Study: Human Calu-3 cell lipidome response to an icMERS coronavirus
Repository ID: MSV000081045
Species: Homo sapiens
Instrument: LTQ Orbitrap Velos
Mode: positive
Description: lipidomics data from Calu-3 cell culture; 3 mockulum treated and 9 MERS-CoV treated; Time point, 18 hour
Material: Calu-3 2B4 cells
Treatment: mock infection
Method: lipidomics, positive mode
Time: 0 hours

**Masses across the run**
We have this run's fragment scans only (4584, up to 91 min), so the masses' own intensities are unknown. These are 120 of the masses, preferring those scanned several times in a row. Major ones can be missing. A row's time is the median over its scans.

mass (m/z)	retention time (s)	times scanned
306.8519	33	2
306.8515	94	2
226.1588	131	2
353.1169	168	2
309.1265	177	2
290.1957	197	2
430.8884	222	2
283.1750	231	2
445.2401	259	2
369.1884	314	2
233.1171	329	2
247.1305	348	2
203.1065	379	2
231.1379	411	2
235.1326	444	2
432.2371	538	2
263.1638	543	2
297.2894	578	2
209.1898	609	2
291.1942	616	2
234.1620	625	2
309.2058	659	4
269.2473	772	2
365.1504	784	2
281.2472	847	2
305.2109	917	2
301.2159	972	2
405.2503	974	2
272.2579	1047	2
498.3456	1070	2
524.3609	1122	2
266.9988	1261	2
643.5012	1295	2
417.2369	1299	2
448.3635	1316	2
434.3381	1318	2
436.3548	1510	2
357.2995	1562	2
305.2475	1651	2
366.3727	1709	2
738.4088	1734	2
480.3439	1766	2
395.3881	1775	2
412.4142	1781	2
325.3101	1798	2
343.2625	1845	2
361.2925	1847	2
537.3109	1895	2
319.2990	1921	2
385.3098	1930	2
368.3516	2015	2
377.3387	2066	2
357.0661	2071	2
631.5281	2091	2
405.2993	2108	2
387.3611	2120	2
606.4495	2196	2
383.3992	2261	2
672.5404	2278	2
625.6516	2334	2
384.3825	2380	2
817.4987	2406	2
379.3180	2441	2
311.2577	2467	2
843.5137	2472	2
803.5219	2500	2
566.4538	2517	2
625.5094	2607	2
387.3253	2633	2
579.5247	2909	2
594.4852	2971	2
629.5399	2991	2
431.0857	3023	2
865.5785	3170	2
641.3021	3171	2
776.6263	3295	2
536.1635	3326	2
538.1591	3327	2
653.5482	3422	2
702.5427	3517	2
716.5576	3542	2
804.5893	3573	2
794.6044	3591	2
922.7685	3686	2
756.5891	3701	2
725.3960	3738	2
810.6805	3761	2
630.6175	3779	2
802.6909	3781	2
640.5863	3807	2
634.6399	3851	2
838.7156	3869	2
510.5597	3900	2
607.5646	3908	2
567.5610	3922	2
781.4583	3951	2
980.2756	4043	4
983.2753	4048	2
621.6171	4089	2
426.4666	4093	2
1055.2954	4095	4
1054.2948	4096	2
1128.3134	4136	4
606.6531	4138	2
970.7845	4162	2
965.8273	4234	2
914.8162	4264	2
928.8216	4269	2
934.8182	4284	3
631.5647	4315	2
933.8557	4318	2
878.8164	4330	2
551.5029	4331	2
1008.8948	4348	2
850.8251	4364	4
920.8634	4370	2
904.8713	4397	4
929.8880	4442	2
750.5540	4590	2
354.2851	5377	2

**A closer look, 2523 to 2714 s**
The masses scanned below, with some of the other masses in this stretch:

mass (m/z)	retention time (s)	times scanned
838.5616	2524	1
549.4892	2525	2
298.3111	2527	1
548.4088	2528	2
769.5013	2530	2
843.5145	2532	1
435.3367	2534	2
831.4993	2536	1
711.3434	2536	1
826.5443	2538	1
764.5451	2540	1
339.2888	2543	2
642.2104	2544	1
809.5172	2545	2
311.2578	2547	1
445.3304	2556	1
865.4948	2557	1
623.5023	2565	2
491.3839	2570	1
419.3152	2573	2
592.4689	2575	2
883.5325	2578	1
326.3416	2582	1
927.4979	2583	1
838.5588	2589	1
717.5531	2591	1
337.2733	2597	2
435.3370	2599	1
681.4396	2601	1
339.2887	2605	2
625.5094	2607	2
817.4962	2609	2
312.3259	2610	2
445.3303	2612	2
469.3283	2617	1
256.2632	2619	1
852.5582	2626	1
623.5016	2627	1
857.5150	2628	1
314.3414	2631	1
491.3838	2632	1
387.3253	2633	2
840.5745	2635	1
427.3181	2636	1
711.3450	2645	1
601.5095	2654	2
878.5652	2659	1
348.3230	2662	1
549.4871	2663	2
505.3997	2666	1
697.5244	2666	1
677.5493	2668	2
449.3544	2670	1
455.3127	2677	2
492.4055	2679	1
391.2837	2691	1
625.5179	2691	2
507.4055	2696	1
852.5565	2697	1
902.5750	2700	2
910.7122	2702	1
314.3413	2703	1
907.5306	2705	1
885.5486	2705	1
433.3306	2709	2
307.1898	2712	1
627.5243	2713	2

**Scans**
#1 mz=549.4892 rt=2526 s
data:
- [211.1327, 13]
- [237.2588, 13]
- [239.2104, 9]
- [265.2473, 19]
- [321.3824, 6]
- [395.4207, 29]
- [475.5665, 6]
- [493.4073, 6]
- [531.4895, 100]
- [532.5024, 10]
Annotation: Composition C35H65O4+; not identified further. This scan alone may not settle the call. Much of the strong signal is not assigned to this ion.

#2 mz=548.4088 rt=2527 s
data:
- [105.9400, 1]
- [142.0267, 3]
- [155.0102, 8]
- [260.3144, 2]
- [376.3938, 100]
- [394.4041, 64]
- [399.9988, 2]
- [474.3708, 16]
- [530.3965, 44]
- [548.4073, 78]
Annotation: Tentative formulas, best first: C29H59NO6P+ 0.42. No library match. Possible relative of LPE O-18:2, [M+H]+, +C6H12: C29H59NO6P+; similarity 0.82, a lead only.

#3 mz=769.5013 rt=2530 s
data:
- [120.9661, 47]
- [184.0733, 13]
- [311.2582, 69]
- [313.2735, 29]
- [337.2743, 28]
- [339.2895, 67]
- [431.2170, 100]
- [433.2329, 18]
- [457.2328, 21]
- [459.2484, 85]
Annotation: Best ion formula, uncertain: C40H75NaO10P+.
Assigned peaks: 311.2582 C19H35O3+; 313.2735 C19H37O3+; 337.2743 C21H37O3+; 339.2895 C21H39O3+; 431.2170 C19H37NaO7P+; 433.2329 C19H39NaO7P+; 457.2328 C21H39NaO7P+; 459.2484 C21H41NaO7P+

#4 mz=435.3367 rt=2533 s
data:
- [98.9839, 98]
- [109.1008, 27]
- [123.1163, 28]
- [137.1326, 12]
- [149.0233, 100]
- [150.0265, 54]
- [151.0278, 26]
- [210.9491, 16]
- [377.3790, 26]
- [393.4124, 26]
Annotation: Small ions: 137.1326 C10H17+, 123.1163 C9H15+, 109.1008 C8H13+. No confident formula. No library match.

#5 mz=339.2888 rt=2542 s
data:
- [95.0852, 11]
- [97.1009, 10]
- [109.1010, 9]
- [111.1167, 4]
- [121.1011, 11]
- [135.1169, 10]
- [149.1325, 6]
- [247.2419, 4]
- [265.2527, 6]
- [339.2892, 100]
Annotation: Likely formula C21H40O4 ([M+H-H2O]+, ion C21H39O3+).
Assigned peaks: 95.0852 C7H11+; 97.1009 C7H13+; 109.1010 C8H13+; 111.1167 C8H15+; 121.1011 C9H13+; 135.1169 C10H15+; 149.1325 C11H17+ loss of C10H22O3; 247.2419 C18H31+ loss of C3H8O3; 265.2527 C18H33O+ loss of C3H6O2; 339.2892 C21H39O3+ precursor

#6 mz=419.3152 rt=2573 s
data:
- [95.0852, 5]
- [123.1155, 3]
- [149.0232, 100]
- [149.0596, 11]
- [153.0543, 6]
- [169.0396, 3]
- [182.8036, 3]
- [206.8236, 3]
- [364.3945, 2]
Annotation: Likely formula C26H42O4 ([M+H]+, ion C26H43O4+). Likely class: Benzene and substituted derivatives.
Ranked candidates for C26H42O4 [M+H]+: Diisononyl phthalate, CC(C)CCCCCCOC(=O)c1ccccc1C(=O)OCCCCCCC(C)C (29%); Octyl decyl phthalate, CCCCCCCCCCOC(=O)c1ccccc1C(=O)OCCCCCCCC (6%); 1-O-dodecyl 2-O-(4-methylpentyl) benzene-1,2-dicarboxylate, CCCCCCCCCCCCOC(=O)c1ccccc1C(=O)OCCCC(C)C (4%); Dinonyl phthalate, CCCCCCCCCOC(=O)c1ccccc1C(=O)OCCCCCCCCC (4%); Di(2-nonyl) phthalate, CCCCCCCC(C)OC(=O)c1ccccc1C(=O)OC(C)CCCCCCC (3%); not listed (54%)
Assigned peaks: 95.0852 C7H11+; 149.0232 C8H5O3+; 149.0596 C9H9O2+; 153.0543 C8H9O3+

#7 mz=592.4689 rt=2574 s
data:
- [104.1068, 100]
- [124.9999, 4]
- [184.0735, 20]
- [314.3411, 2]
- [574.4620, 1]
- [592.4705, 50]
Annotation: Likely formula C32H66NO6P ([M+H]+, ion C32H67NO6P+).
Assigned peaks: 104.1068 C5H14NO+; 184.0735 C5H15NO4P+; 592.4705 C32H67NO6P+ precursor

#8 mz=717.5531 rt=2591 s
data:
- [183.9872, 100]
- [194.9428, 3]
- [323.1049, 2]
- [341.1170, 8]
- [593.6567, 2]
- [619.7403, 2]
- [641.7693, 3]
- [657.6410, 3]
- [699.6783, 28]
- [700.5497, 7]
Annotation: Tentative formulas, best first: C39H78N2O7P+ 0.28. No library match.

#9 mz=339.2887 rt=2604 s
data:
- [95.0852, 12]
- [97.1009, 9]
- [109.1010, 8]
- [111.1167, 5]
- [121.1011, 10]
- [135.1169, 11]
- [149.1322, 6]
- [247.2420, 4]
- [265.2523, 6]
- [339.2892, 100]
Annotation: Likely formula C21H40O4 ([M+H-H2O]+, ion C21H39O3+).
Assigned peaks: 95.0852 C7H11+; 97.1009 C7H13+; 109.1010 C8H13+; 111.1167 C8H15+; 121.1011 C9H13+; 135.1169 C10H15+; 149.1322 C11H17+ loss of C10H22O3; 247.2420 C18H31+ loss of C3H8O3; 265.2523 C18H33O+ loss of C3H6O2; 339.2892 C21H39O3+ precursor

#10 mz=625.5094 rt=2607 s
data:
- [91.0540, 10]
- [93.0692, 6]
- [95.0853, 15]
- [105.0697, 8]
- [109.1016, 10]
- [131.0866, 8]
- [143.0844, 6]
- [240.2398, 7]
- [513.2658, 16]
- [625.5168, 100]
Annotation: Best ion formula, uncertain: C41H67O4+. What was isolated is the M+2 isotope of that ion.

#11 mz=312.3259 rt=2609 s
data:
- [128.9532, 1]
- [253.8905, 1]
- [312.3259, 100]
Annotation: Best ion formula, uncertain: C20H42NO+. This scan alone may not settle the call.

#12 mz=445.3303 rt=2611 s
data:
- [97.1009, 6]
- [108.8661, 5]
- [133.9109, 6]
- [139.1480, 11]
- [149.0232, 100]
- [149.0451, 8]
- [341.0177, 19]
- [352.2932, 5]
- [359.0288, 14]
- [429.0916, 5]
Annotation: Likely formula C28H44O4 ([M+H]+, ion C28H45O4+).
Ranked candidates for C28H44O4 [M+H]+: CCCCCCC=CCCOC(=O)c1ccccc1C(=O)OCCCCCCCCCC (in silico) (11%); not listed (89%)
Assigned peaks: 97.1009 C7H13+; 139.1480 C10H19+; 149.0232 C8H5O3+

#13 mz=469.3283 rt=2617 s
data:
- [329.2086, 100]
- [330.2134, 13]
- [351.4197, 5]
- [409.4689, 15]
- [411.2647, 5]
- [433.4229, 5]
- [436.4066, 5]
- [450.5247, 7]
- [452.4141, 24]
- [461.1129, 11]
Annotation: Likely formula C28H46O4 ([M+Na]+, ion C28H46NaO4+). This scan alone may not settle the call.
Assigned peaks: 329.2086 C19H30NaO3+ loss of C9H16O

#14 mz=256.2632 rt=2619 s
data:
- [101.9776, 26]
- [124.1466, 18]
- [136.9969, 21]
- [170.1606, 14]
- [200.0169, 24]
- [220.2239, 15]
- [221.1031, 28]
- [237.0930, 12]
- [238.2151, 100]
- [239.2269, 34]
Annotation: Best ion formula, uncertain: C16H34NO+. Much of the strong signal is not assigned to this ion.

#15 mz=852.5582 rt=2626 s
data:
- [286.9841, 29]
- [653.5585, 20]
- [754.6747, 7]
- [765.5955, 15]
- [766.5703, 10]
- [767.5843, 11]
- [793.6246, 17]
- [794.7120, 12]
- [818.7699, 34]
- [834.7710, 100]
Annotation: Best ion formula, uncertain: C43H83NO13P+. Much of the strong signal is not assigned to this ion.

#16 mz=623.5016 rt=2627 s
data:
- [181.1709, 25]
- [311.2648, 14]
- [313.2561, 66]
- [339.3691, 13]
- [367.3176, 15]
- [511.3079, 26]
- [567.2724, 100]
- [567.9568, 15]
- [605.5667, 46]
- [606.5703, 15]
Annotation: Composition C41H67O4+; not identified further. This scan alone may not settle the call. Much of the strong signal is not assigned to this ion.

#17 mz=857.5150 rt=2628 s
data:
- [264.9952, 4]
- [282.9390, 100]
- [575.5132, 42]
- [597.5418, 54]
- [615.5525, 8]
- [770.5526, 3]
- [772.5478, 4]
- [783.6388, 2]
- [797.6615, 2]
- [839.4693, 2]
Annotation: Best ion formula, uncertain: C43H79NaO13P+. This scan alone may not settle the call.

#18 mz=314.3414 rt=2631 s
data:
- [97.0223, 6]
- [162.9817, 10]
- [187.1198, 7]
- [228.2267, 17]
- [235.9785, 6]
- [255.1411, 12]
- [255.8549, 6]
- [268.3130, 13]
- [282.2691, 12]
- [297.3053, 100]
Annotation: Best ion formula, uncertain: C20H44NO+.

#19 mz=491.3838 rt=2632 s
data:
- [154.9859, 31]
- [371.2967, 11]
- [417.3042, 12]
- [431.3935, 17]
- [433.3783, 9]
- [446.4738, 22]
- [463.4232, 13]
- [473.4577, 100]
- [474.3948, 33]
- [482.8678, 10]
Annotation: Best ion formula, uncertain: C29H51N2O4+. This scan alone may not settle the call. Much of the strong signal is not assigned to this ion.

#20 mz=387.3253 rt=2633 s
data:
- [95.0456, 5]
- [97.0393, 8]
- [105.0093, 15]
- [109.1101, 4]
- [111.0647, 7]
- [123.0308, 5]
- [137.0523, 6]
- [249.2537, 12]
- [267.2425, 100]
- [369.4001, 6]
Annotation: Composition C26H43O2+; not identified further. This scan alone may not settle the call. Much of the strong signal is not assigned to this ion.

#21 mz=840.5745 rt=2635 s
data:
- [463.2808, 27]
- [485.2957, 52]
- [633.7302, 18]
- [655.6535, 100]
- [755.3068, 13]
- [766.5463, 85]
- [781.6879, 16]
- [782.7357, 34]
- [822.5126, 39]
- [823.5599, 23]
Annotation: Best ion formula, uncertain: C46H83NO10P+. This scan alone may not settle the call. Much of the strong signal is not assigned to this ion.

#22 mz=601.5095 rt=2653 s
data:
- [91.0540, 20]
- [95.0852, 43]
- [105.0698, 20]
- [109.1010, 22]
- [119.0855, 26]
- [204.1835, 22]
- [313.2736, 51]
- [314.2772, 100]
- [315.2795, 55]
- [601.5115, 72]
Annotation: Small ions: 119.0855 C9H11+, 109.1010 C8H13+, 105.0698 C8H9+, 95.0852 C7H11+, 91.0540 C7H7+. Possible markers: 91.0540 (benzyl or tropylium). No confident formula. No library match.

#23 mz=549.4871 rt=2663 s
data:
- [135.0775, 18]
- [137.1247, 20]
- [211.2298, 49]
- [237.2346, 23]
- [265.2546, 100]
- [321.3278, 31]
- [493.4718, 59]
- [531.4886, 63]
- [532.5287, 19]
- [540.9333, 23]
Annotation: Composition C35H65O4+; not identified further. This scan alone may not settle the call. Much of the strong signal is not assigned to this ion.

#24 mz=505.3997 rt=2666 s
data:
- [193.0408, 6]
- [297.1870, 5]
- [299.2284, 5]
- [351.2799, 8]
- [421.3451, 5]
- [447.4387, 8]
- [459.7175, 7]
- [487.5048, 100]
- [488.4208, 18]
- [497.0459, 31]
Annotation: Best ion formula, uncertain: C30H53N2O4+. This scan alone may not settle the call. Much of the strong signal is not assigned to this ion.

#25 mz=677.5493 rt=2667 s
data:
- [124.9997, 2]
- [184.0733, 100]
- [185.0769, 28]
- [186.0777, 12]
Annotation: Likely inorganic or metal-containing ion. This scan alone may not settle the call.

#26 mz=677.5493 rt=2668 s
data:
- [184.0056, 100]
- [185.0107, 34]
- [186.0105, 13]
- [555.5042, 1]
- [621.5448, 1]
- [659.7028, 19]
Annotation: Likely inorganic or metal-containing ion. This scan alone may not settle the call.

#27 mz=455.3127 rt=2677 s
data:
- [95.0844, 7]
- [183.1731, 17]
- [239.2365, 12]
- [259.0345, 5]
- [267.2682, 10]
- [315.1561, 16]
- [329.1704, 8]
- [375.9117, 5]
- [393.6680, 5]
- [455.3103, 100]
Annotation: Best ion formula, uncertain: C27H44NaO4+. Another ion of the same compound would help confirm this.

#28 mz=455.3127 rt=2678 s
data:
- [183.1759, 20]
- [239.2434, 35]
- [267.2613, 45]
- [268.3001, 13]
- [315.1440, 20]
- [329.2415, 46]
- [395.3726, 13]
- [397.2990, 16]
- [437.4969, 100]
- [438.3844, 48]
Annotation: Best ion formula, uncertain: C27H44NaO4+. Another ion of the same compound would help confirm this.

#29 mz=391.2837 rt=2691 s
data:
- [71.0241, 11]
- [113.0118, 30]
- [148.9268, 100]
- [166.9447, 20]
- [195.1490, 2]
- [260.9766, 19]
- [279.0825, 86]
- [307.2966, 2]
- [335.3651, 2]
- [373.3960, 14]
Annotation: Best ion formula, uncertain: C24H39O4+. This scan alone may not settle the call. Much of the strong signal is not assigned to this ion.

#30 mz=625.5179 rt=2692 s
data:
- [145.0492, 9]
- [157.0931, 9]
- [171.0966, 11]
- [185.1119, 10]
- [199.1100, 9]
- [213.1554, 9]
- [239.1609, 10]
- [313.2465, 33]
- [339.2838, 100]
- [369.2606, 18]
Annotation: Composition C41H69O4+; not identified further. This scan alone may not settle the call. Much of the strong signal is not assigned to this ion.

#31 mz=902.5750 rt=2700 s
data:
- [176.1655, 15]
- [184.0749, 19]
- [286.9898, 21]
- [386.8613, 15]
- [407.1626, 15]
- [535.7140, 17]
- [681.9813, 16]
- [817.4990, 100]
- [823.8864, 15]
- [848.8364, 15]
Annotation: Best ion formula, uncertain: C47H85NO13P+. Another ion of the same compound would help confirm this.

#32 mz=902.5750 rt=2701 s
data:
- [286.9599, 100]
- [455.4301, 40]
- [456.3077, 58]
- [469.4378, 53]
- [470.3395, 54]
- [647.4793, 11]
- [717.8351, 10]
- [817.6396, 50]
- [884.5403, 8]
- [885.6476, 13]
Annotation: Composition C47H85NO13P+; not identified further. Another ion of the same compound would help confirm this.

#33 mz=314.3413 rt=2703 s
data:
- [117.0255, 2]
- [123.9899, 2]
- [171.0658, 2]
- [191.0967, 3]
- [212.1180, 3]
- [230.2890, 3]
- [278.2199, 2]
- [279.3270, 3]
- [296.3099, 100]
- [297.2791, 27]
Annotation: Best ion formula, uncertain: C20H44NO+. This scan alone may not settle the call.

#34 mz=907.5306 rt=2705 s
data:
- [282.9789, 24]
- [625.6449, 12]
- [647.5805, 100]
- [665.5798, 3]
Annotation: Composition C47H81NaO13P+; not identified further. This scan alone may not settle the call.

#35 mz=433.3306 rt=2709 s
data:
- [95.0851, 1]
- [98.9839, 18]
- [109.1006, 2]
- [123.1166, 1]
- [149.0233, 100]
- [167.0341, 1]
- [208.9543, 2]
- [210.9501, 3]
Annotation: Best ion formula, uncertain: C27H45O4+.
Ranked candidates for C27H44O4 [M+H]+: 2-O-decyl 1-O-nonyl benzene-1,2-dicarboxylate, CCCCCCCCCCOC(=O)c1ccccc1C(=O)OCCCCCCCCC (16%); not listed (84%)
Assigned peaks: 149.0233 C8H5O3+

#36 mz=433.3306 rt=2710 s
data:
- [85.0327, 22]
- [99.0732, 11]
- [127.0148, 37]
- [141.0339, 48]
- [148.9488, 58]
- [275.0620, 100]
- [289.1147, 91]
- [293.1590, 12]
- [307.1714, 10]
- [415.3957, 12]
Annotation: Best ion formula, uncertain: C27H45O4+. This scan alone may not settle the call. Much of the strong signal is not assigned to this ion.

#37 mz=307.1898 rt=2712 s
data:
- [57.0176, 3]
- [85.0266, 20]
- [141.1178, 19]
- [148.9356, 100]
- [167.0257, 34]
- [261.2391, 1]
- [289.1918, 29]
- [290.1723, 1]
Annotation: Composition C18H27O4+; not identified further. This scan alone may not settle the call. Much of the strong signal is not assigned to this ion.

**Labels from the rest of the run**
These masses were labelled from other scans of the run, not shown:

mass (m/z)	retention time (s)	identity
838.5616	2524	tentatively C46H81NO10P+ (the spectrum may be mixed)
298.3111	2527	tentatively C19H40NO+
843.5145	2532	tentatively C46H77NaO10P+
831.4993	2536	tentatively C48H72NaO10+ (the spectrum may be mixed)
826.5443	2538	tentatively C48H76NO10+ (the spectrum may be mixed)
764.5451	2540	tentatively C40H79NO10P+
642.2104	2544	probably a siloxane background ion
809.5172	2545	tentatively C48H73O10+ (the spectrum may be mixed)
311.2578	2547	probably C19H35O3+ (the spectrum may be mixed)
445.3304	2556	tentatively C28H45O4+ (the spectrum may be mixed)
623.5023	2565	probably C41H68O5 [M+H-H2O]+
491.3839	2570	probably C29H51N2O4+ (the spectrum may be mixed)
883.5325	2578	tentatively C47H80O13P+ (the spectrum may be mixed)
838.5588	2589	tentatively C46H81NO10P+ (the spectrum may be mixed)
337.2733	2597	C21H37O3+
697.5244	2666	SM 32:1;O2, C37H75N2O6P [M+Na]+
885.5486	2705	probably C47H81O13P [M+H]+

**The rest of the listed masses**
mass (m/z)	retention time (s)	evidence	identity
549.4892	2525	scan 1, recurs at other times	probably C35H65O4+ (the spectrum may be mixed) (perhaps background, or a peak's tail)
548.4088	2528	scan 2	not assigned
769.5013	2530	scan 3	tentatively C40H75NaO10P+
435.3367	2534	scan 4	not assigned
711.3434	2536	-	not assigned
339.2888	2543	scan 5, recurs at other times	probably C21H40O4 [M+H-H2O]+ (perhaps background, or a peak's tail)
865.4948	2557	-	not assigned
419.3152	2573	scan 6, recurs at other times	probably C26H42O4 [M+H]+ (perhaps background, or a peak's tail)
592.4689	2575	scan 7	probably C32H66NO6P [M+H]+
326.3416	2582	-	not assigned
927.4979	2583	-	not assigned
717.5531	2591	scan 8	not assigned
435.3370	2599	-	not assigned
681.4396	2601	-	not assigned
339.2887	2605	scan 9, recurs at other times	probably C21H40O4 [M+H-H2O]+ (perhaps background, or a peak's tail)
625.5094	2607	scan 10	perhaps an isotope peak of C41H67O4+
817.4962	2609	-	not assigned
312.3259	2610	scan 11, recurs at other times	tentatively C20H42NO+ (perhaps background, or a peak's tail)
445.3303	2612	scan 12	probably C28H44O4 [M+H]+
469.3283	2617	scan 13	probably C28H46O4 [M+Na]+
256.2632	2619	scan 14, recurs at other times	tentatively C16H34NO+ (the spectrum may be mixed) (perhaps background, or a peak's tail)
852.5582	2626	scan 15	tentatively C43H83NO13P+ (the spectrum may be mixed)
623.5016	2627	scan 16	probably C41H67O4+ (the spectrum may be mixed)
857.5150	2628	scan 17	tentatively C43H79NaO13P+
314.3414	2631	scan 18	tentatively C20H44NO+
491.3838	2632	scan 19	tentatively C29H51N2O4+ (the spectrum may be mixed)
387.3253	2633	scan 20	probably C26H43O2+ (the spectrum may be mixed)
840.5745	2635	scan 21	tentatively C46H83NO10P+ (the spectrum may be mixed)
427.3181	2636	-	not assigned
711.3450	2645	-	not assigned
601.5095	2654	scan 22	not assigned
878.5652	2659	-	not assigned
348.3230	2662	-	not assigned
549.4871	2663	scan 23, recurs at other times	probably C35H65O4+ (the spectrum may be mixed) (perhaps background, or a peak's tail)
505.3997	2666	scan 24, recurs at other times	tentatively C30H53N2O4+ (the spectrum may be mixed) (perhaps background, or a peak's tail)
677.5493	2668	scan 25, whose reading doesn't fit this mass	not assigned
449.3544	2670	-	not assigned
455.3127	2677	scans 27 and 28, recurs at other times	tentatively C27H44NaO4+ (perhaps background, or a peak's tail)
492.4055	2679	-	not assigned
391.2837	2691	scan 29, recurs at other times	tentatively C24H39O4+ (the spectrum may be mixed) (perhaps background, or a peak's tail)
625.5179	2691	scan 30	probably C41H69O4+ (the spectrum may be mixed)
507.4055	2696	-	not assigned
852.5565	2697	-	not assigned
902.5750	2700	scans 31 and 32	tentatively C47H85NO13P+
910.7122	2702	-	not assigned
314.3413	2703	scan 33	tentatively C20H44NO+
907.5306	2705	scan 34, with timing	probably [M+Na]+ of the molecule that gives 885.5486 (C47H81O13P)
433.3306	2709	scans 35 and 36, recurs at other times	tentatively C27H45O4+ (perhaps background, or a peak's tail)
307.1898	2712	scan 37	probably C18H27O4+ (the spectrum may be mixed)
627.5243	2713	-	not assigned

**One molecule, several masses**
- At 2705 s, 2 masses probably come from one molecule, C47H81O13P: 885.5486 [M+H]+ and 907.5306 [M+Na]+.